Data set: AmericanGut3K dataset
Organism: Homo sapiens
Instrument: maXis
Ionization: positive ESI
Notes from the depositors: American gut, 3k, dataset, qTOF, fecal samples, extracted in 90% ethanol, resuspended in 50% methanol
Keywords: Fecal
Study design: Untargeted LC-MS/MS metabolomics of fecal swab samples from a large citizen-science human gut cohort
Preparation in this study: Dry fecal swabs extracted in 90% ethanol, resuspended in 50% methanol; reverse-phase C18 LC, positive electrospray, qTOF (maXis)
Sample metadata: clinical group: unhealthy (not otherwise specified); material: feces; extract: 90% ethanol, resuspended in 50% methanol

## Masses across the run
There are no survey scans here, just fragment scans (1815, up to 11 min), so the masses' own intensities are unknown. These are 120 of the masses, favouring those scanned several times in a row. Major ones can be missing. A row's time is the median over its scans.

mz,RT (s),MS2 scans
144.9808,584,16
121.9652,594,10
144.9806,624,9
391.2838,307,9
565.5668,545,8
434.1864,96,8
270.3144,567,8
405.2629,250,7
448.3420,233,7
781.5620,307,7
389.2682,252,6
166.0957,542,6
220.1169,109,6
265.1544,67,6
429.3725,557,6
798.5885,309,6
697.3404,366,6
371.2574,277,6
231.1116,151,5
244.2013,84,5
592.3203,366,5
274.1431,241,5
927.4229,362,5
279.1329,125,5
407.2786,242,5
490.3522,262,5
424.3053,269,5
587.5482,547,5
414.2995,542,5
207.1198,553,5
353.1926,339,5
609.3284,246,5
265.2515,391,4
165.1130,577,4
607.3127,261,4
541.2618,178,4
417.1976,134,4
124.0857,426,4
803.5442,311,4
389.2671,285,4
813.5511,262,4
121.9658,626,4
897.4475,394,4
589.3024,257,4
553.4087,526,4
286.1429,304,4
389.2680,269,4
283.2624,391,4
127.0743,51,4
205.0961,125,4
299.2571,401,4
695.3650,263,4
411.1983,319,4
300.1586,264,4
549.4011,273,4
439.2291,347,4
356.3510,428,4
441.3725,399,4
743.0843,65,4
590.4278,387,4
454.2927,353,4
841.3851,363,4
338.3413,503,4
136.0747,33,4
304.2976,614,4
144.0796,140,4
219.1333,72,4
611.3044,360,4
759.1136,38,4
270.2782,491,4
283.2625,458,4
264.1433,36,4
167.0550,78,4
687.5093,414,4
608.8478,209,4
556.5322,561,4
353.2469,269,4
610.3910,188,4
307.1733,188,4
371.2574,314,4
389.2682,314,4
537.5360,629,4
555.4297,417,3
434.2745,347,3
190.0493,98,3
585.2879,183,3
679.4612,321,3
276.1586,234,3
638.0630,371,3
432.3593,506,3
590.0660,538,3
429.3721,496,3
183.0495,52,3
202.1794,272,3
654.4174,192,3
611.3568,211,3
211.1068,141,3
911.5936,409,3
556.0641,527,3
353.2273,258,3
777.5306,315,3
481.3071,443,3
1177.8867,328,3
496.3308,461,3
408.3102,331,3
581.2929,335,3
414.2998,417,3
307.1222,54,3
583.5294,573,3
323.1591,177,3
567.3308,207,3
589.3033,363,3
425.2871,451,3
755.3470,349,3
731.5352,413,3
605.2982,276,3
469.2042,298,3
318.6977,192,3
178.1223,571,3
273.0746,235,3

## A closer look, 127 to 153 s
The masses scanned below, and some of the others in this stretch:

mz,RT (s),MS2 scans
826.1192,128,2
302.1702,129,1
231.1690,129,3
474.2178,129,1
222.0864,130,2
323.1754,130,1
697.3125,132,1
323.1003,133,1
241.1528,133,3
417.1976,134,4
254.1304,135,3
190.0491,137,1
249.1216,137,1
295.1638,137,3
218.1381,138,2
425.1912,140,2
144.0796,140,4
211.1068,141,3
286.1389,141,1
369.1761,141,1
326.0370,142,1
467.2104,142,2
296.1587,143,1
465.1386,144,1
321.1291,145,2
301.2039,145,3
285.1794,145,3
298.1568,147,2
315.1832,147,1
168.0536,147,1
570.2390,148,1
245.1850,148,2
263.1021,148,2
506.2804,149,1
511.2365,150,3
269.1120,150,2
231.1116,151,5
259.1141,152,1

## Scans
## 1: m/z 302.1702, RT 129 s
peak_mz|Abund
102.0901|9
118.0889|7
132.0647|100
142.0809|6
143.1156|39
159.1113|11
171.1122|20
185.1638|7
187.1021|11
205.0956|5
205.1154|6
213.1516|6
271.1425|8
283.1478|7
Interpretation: C13H24N3O5+; most likely C13H23N3O5 as [M+H]+. No structure assigned. Class: Carboxylic acids and derivatives.
Ranked candidates for C13H23N3O5 [M+H]+:
- 22% CC(C)CC(NC(=O)CN)C(=O)N1CC(O)CC1C(=O)O
- 4% CCC(C)C(NC(=O)CN)C(=O)N1CC(O)CC1C(=O)O (in silico)
- 3% CC(N)C(=O)NC(C(=O)N1CC(O)CC1C(=O)O)C(C)C (in silico)
- 71% none of these
Assigned peaks:
- 205.1154 = C8H17N2O4+ loss of C5H7NO
- 205.0956 = C11H13N2O2+
- 185.1638 = C10H21N2O+ loss of C3H3NO4
- 171.1122 = C8H15N2O2+ loss of C5H9NO3
- 159.1113 = C7H15N2O2+ loss of C6H9NO3
- 143.1156 = C7H15N2O+ loss of C6H9NO4
- 132.0647 = C5H10NO3+ loss of C8H14N2O2
- 102.0901 = C5H12NO+

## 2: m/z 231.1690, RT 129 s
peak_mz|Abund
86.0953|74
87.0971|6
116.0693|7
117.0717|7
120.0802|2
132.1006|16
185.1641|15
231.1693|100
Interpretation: C11H23N2O3+; most likely C11H22N2O3 as [M+H]+. No structure assigned. Class: Carboxylic acids and derivatives.
Assigned peaks:
- 231.1693 = C11H23N2O3+ precursor
- 185.1641 = C10H21N2O+ loss of CH2O2
- 132.1006 = C6H14NO2+ loss of C5H9NO
- 116.0693 = C5H10NO2+ loss of C6H13NO
- 86.0953 = C5H12N+ loss of C6H11NO3

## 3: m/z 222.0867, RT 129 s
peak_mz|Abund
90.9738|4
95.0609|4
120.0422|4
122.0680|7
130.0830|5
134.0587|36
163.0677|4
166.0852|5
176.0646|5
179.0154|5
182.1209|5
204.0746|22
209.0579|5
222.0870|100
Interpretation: C10H12N3O3+; most likely C10H11N3O3 as [M+H]+. No structure assigned. This scan alone may not settle the call.
Ranked candidates for C10H11N3O3 [M+H]+:
- 11% 4-(3-oxo-[1,2,4]triazolo[4,3-a]pyridin-2-yl)butanoic acid, O=C(O)CCCn1nc2ccccn2c1=O (in silico)
- 89% none of these
Assigned peaks:
- 222.0870 = C10H12N3O3+ precursor
- 204.0746 = C10H10N3O2+ loss of H2O
- 166.0852 = C9H12NO2+ loss of CN2O
- 134.0587 = C8H8NO+ loss of C2H4N2O2
- 120.0422 = C7H6NO+ loss of C3H6N2O2
- 95.0609 = C5H7N2+ loss of C5H5NO3

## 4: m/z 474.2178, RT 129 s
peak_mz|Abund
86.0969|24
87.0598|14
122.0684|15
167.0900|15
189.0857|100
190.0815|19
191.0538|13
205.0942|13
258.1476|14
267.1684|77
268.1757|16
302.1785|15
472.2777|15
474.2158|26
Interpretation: C19H32N5O9+; most likely C19H31N5O9 as [M+H]+. No structure assigned. This scan alone may not settle the call.
Assigned peaks:
- 474.2158 = C19H32N5O9+ precursor
- 302.1785 = C12H24N5O4+ loss of C7H8O5
- 267.1684 = C14H23N2O3+
- 258.1476 = C16H20NO2+
- 190.0815 = C6H12N3O4+
- 189.0857 = C7H13N2O4+
- 86.0969 = C5H12N+

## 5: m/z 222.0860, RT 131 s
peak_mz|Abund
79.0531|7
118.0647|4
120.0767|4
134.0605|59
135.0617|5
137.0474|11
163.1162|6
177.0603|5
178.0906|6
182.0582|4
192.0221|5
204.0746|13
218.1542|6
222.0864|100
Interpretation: C10H12N3O3+; most likely C10H11N3O3 as [M+H]+. No structure assigned. This scan alone may not settle the call.
Ranked candidates for C10H11N3O3 [M+H]+:
- 10% 4-(3-oxo-[1,2,4]triazolo[4,3-a]pyridin-2-yl)butanoic acid, O=C(O)CCCn1nc2ccccn2c1=O (in silico)
- 90% none of these
Assigned peaks:
- 222.0864 = C10H12N3O3+ precursor
- 204.0746 = C10H10N3O2+ loss of H2O
- 134.0605 = C8H8NO+ loss of C2H4N2O2
- 118.0647 = C8H8N+ loss of C2H4N2O3
- 79.0531 = C6H7+ loss of C4H5N3O3

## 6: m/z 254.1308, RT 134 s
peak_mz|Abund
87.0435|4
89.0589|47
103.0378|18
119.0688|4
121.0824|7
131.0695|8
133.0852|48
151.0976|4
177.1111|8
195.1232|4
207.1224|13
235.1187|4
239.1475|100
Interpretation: Fragments with one fitting formula: 103.0378 C4H7O3+.

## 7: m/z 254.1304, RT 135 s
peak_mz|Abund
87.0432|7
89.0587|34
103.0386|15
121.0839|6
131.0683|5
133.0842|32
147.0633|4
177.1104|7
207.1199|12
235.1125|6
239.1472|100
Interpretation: Fragments with one fitting formula: 121.0839 C5H13O3+.

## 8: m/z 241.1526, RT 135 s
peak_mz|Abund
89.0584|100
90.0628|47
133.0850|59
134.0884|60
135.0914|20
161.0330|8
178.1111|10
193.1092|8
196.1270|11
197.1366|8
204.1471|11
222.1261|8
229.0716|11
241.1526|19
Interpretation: Fragments with one fitting formula: 89.0584 C4H9O2+.

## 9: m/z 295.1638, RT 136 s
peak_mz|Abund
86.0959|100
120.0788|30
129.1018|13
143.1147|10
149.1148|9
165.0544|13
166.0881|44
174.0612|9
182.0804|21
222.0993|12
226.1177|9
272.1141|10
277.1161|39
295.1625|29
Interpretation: C15H23N2O4+; most likely C15H22N2O4 as [M+H]+. No structure assigned. This scan alone may not settle the call.
Ranked candidates for C15H22N2O4 [M+H]+:
- 15% H-Leu-Tyr-OH, CC(C)CC(N)C(=O)NC(Cc1ccc(O)cc1)C(=O)O
- 6% Ile-Tyr, CCC(C)C(N)C(=O)NC(Cc1ccc(O)cc1)C(=O)O
- 79% none of these
Assigned peaks:
- 295.1625 = C15H23N2O4+ precursor
- 182.0804 = C9H12NO3+ loss of C6H11NO
- 165.0544 = C9H9O3+ loss of C6H14N2O
- 149.1148 = C7H17O3+ loss of C8H6N2O
- 129.1018 = C6H13N2O+ loss of C9H10O3
- 120.0788 = C8H10N+ loss of C7H13NO4
- 86.0959 = C5H12N+

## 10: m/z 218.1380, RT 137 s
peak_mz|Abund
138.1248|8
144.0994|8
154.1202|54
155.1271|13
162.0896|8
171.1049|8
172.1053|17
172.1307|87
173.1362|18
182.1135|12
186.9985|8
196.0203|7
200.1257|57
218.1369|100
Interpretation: Ion formula C10H20NO4+; adduct and structure open. Class: Carboxylic acids and derivatives.
Assigned peaks:
- 218.1369 = C10H20NO4+ precursor
- 200.1257 = C10H18NO3+ loss of H2O
- 172.1307 = C9H18NO2+ loss of CH2O2
- 154.1202 = C9H16NO+ loss of CH2O2 + H2O
- 144.0994 = C7H14NO2+ loss of C3H6O2

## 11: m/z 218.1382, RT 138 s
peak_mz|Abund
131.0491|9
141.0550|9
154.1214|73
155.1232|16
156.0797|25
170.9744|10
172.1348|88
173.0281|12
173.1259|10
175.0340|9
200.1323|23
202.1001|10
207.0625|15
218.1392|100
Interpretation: Ion formula C10H20NO4+; adduct and structure open.

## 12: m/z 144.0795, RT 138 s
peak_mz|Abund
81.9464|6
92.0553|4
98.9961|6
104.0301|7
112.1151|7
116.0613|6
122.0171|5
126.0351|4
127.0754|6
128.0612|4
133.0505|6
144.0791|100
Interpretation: Tentative composition C10H10N+. This scan alone may not settle the call.

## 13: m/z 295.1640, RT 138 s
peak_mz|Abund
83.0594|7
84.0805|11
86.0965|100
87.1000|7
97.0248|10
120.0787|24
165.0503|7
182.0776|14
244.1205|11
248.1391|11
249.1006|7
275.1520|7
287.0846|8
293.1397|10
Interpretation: C15H23N2O4+; most likely C15H22N2O4 as [M+H]+. No structure assigned. Class: Carboxylic acids and derivatives.
Ranked candidates for C15H22N2O4 [M+H]+:
- 34% H-Leu-Tyr-OH, CC(C)CC(N)C(=O)NC(Cc1ccc(O)cc1)C(=O)O
- 7% Ile-Tyr, CCC(C)C(N)C(=O)NC(Cc1ccc(O)cc1)C(=O)O
- 59% none of these
Assigned peaks:
- 120.0787 = C8H10N+ loss of C7H13NO4
- 86.0965 = C5H12N+
- 84.0805 = C5H10N+
- 83.0594 = C4H7N2+

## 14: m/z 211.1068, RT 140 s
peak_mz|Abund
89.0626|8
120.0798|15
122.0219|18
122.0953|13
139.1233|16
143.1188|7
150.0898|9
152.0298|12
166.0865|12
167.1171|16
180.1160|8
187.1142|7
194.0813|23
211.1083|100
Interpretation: Tentative composition C10H15N2O3+.
Assigned peaks:
- 211.1083 = C10H15N2O3+ precursor
- 194.0813 = C10H12NO3+ loss of NH3
- 167.1171 = C9H15N2O+ loss of CO2
- 166.0865 = C9H12NO2+ loss of CH3NO
- 150.0898 = C9H12NO+ loss of CH3NO2
- 139.1233 = C8H15N2+ loss of C2O3
- 122.0953 = C8H12N+ loss of C2H3NO3
- 122.0219 = C6H4NO2+ loss of C4H11NO
- 120.0798 = C8H10N+ loss of C2H5NO3

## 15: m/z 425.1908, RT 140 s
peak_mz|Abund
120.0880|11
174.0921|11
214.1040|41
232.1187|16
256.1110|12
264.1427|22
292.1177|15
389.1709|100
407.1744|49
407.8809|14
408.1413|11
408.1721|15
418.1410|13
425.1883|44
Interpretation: Tentative composition C25H29O6+. This scan alone may not settle the call.

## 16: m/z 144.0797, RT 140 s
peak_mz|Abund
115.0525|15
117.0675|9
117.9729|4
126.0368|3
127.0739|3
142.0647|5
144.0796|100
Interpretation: Tentative composition C10H10N+.
Assigned peaks:
- 144.0796 = C10H10N+ precursor
- 117.0675 = C9H9+ loss of HCN
- 115.0525 = C9H7+ loss of CH3N

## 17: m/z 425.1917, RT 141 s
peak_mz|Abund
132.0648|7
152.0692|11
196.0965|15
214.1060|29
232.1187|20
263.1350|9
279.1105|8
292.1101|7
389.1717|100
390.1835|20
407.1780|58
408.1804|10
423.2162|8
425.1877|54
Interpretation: Losses from the precursor: H2O to 407.1780, 2 H2O to 389.1717.

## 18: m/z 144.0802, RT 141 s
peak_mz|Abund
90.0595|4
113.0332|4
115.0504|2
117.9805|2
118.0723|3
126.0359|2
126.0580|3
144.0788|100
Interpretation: Tentative composition C10H10N+. This scan alone may not settle the call.

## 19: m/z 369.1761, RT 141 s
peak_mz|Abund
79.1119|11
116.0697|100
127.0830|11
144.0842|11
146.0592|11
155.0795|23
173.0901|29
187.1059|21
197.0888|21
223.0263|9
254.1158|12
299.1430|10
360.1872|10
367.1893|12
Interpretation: Tentative formulas, best first: C16H25N4O6+ 0.17. Fragments with one fitting formula: 116.0697 C5H10NO2+.

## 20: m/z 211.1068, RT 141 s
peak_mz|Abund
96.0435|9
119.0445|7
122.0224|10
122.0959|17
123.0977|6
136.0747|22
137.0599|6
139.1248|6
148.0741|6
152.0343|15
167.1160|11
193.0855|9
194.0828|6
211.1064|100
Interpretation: Tentative composition C10H15N2O3+.
Assigned peaks:
- 211.1064 = C10H15N2O3+ precursor
- 167.1160 = C9H15N2O+ loss of CO2
- 152.0343 = C7H6NO3+ loss of C3H9N
- 148.0741 = C9H10NO+ loss of CH5NO2
- 137.0599 = C8H9O2+ loss of C2H6N2O
- 136.0747 = C8H10NO+ loss of C2H5NO2
- 122.0959 = C8H12N+ loss of C2H3NO3
- 122.0224 = C6H4NO2+ loss of C4H11NO
- 119.0445 = C3H7N2O3+ loss of C7H8
- 96.0435 = C5H6NO+ loss of C5H9NO2

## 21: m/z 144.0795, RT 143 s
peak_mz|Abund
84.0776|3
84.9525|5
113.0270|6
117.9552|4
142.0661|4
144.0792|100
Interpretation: Tentative composition C10H10N+.

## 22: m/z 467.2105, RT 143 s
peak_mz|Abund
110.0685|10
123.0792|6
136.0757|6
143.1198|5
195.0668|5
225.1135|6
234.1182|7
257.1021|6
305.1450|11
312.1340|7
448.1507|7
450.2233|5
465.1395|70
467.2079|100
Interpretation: Tentative composition C18H36NaO12+. This scan alone may not settle the call.

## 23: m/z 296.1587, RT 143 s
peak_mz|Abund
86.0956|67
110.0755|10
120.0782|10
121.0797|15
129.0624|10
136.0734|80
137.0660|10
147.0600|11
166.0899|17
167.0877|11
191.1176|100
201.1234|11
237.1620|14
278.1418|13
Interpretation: C14H22N3O4+; most likely C14H21N3O4 as [M+H]+. No structure assigned.
Assigned peaks:
- 201.1234 = C9H17N2O3+ loss of C5H5NO
- 191.1176 = C11H15N2O+ loss of C3H7NO3
- 136.0734 = C8H10NO+ loss of C6H12N2O3
- 86.0956 = C5H12N+

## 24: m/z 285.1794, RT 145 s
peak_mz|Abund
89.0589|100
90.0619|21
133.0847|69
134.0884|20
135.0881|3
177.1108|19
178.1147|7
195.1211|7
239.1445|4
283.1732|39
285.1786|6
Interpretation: Tentative composition C14H25N2O4+. This ion alone may not settle the call.

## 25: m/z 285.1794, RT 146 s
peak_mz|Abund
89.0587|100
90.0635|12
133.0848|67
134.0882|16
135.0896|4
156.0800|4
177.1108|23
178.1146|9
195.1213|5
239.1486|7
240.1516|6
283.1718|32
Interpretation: Tentative composition C14H25N2O4+. This ion alone may not settle the call.
Assigned peaks:
- 156.0800 = C11H10N+

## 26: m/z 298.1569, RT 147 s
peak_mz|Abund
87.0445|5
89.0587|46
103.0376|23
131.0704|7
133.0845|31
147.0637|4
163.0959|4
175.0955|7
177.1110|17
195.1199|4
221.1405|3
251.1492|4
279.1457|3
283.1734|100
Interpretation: Fragments with one fitting formula: 103.0376 C4H7O3+, 89.0587 C4H9O2+, 87.0445 C4H7O2+.

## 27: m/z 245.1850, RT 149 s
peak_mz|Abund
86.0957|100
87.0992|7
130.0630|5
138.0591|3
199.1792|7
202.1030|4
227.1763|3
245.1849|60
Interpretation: C12H25N2O3+; most likely C12H24N2O3 as [M+H]+. No structure assigned. Class: Carboxylic acids and derivatives. This scan alone may not settle the call.
Ranked candidates for C12H24N2O3 [M+H]+:
- 18% Leucylleucine, CC(C)CC(N)C(=O)NC(CC(C)C)C(=O)O
- 5% H-Leu-Ile-OH, CCC(C)C(NC(=O)C(N)CC(C)C)C(=O)O
- 77% none of these
Assigned peaks:
- 245.1849 = C12H25N2O3+ precursor
- 199.1792 = C11H23N2O+ loss of CH2O2
- 130.0630 = C9H8N+
- 86.0957 = C5H12N+ loss of C7H13NO3

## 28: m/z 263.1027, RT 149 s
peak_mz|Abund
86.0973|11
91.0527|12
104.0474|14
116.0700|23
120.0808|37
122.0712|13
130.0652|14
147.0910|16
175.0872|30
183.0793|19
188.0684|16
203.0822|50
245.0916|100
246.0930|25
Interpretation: Tentative composition C13H15N2O4+.
Assigned peaks:
- 245.0916 = C13H13N2O3+ loss of H2O
- 203.0822 = C11H11N2O2+ loss of C2H4O2
- 188.0684 = C11H10NO2+ loss of C2H5NO2
- 175.0872 = C10H11N2O+ loss of C3H4O3
- 147.0910 = C9H11N2+ loss of C4H4O4
- 130.0652 = C9H8N+ loss of C4H7NO4
- 120.0808 = C8H10N+ loss of C5H5NO4
- 116.0700 = C5H10NO2+ loss of C8H5NO2
- 104.0474 = C7H6N+ loss of C6H9NO4
- 91.0527 = C7H7+ loss of C6H8N2O4

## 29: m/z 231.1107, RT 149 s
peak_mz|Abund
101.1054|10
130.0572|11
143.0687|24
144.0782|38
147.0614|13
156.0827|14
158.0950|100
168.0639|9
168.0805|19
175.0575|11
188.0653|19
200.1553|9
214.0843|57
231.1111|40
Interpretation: Ion formula C13H15N2O2+; adduct and structure open.
Ranked candidates for C13H14N2O2 [M+H]+:
- 22% Tetrahydroharman-3-carboxylic acid, CC1NC(C(=O)O)Cc2c1[nH]c1ccccc21
- 78% none of these
Assigned peaks:
- 231.1111 = C13H15N2O2+ precursor
- 214.0843 = C13H12NO2+ loss of NH3
- 168.0805 = C12H10N+ loss of CH5NO2
- 158.0950 = C11H12N+ loss of C2H3NO2
- 144.0782 = C10H10N+ loss of C3H5NO2

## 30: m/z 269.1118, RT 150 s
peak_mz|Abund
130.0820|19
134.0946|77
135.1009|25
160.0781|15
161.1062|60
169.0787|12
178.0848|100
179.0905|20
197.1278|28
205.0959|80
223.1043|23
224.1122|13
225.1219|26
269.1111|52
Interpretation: C12H17N2O5+; most likely C12H16N2O5 as [M+H]+. No structure assigned. Class: Carboxylic acids and derivatives.
Ranked candidates for C12H16N2O5 [M+H]+:
- 18% NC(CCCCn1c(C=O)ccc1C(=O)O)C(=O)O (in silico)
- 82% none of these
Assigned peaks:
- 269.1111 = C12H17N2O5+ precursor
- 225.1219 = C11H17N2O3+ loss of CO2
- 223.1043 = C11H15N2O3+ loss of CH2O2
- 205.0959 = C11H13N2O2+ loss of CH2O2 + H2O
- 197.1278 = C10H17N2O2+ loss of C2O3
- 178.0848 = C10H12NO2+ loss of C2H5NO3
- 161.1062 = C10H13N2+ loss of C2H4O5
- 134.0946 = C9H12N+ loss of C3H5NO5

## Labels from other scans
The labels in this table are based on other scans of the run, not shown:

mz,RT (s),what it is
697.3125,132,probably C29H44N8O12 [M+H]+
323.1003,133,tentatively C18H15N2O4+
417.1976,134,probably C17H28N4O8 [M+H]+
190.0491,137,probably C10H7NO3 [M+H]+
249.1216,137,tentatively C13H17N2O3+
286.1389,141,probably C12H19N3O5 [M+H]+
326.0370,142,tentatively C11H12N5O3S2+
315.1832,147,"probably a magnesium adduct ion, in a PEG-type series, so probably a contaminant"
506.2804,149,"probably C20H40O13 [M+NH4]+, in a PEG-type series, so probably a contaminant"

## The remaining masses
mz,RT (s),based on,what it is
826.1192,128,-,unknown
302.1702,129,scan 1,probably C13H23N3O5 [M+H]+
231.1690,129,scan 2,probably C11H22N2O3 [M+H]+
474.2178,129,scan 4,probably C19H31N5O9 [M+H]+
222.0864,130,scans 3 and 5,probably C10H11N3O3 [M+H]+
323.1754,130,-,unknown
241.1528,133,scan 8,unknown
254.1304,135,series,"probably an ethoxylated polymer, one of a series with steps of C2H4O"
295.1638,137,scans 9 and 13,probably C15H22N2O4 [M+H]+
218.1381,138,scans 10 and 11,C10H20NO4+
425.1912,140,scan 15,tentatively C25H29O6+
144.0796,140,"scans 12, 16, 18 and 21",tentatively C10H10N+
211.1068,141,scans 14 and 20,tentatively C10H15N2O3+
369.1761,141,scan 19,unknown
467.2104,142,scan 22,tentatively C18H36NaO12+
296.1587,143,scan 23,probably C14H21N3O4 [M+H]+
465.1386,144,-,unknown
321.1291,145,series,"probably an ethoxylated polymer, one of a series with steps of C2H4O"
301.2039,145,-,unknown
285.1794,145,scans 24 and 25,tentatively C14H25N2O4+
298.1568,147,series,"probably an ethoxylated polymer, one of a series with steps of C2H4O"
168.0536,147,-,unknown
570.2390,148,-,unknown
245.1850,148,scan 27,probably C12H24N2O3 [M+H]+
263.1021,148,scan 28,tentatively C13H15N2O4+
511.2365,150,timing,"probably [M+Na]+ of the molecule that gives 506.2804 (C20H40O13), in a PEG-type series, so probably a contaminant"
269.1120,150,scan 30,probably C12H16N2O5 [M+H]+
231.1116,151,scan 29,C13H15N2O2+
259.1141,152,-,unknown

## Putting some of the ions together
- At 149 s, 2 masses probably come from one molecule, C20H40O13, in a PEG-type series, so probably a contaminant: 506.2804 [M+NH4]+ and 511.2365 [M+Na]+.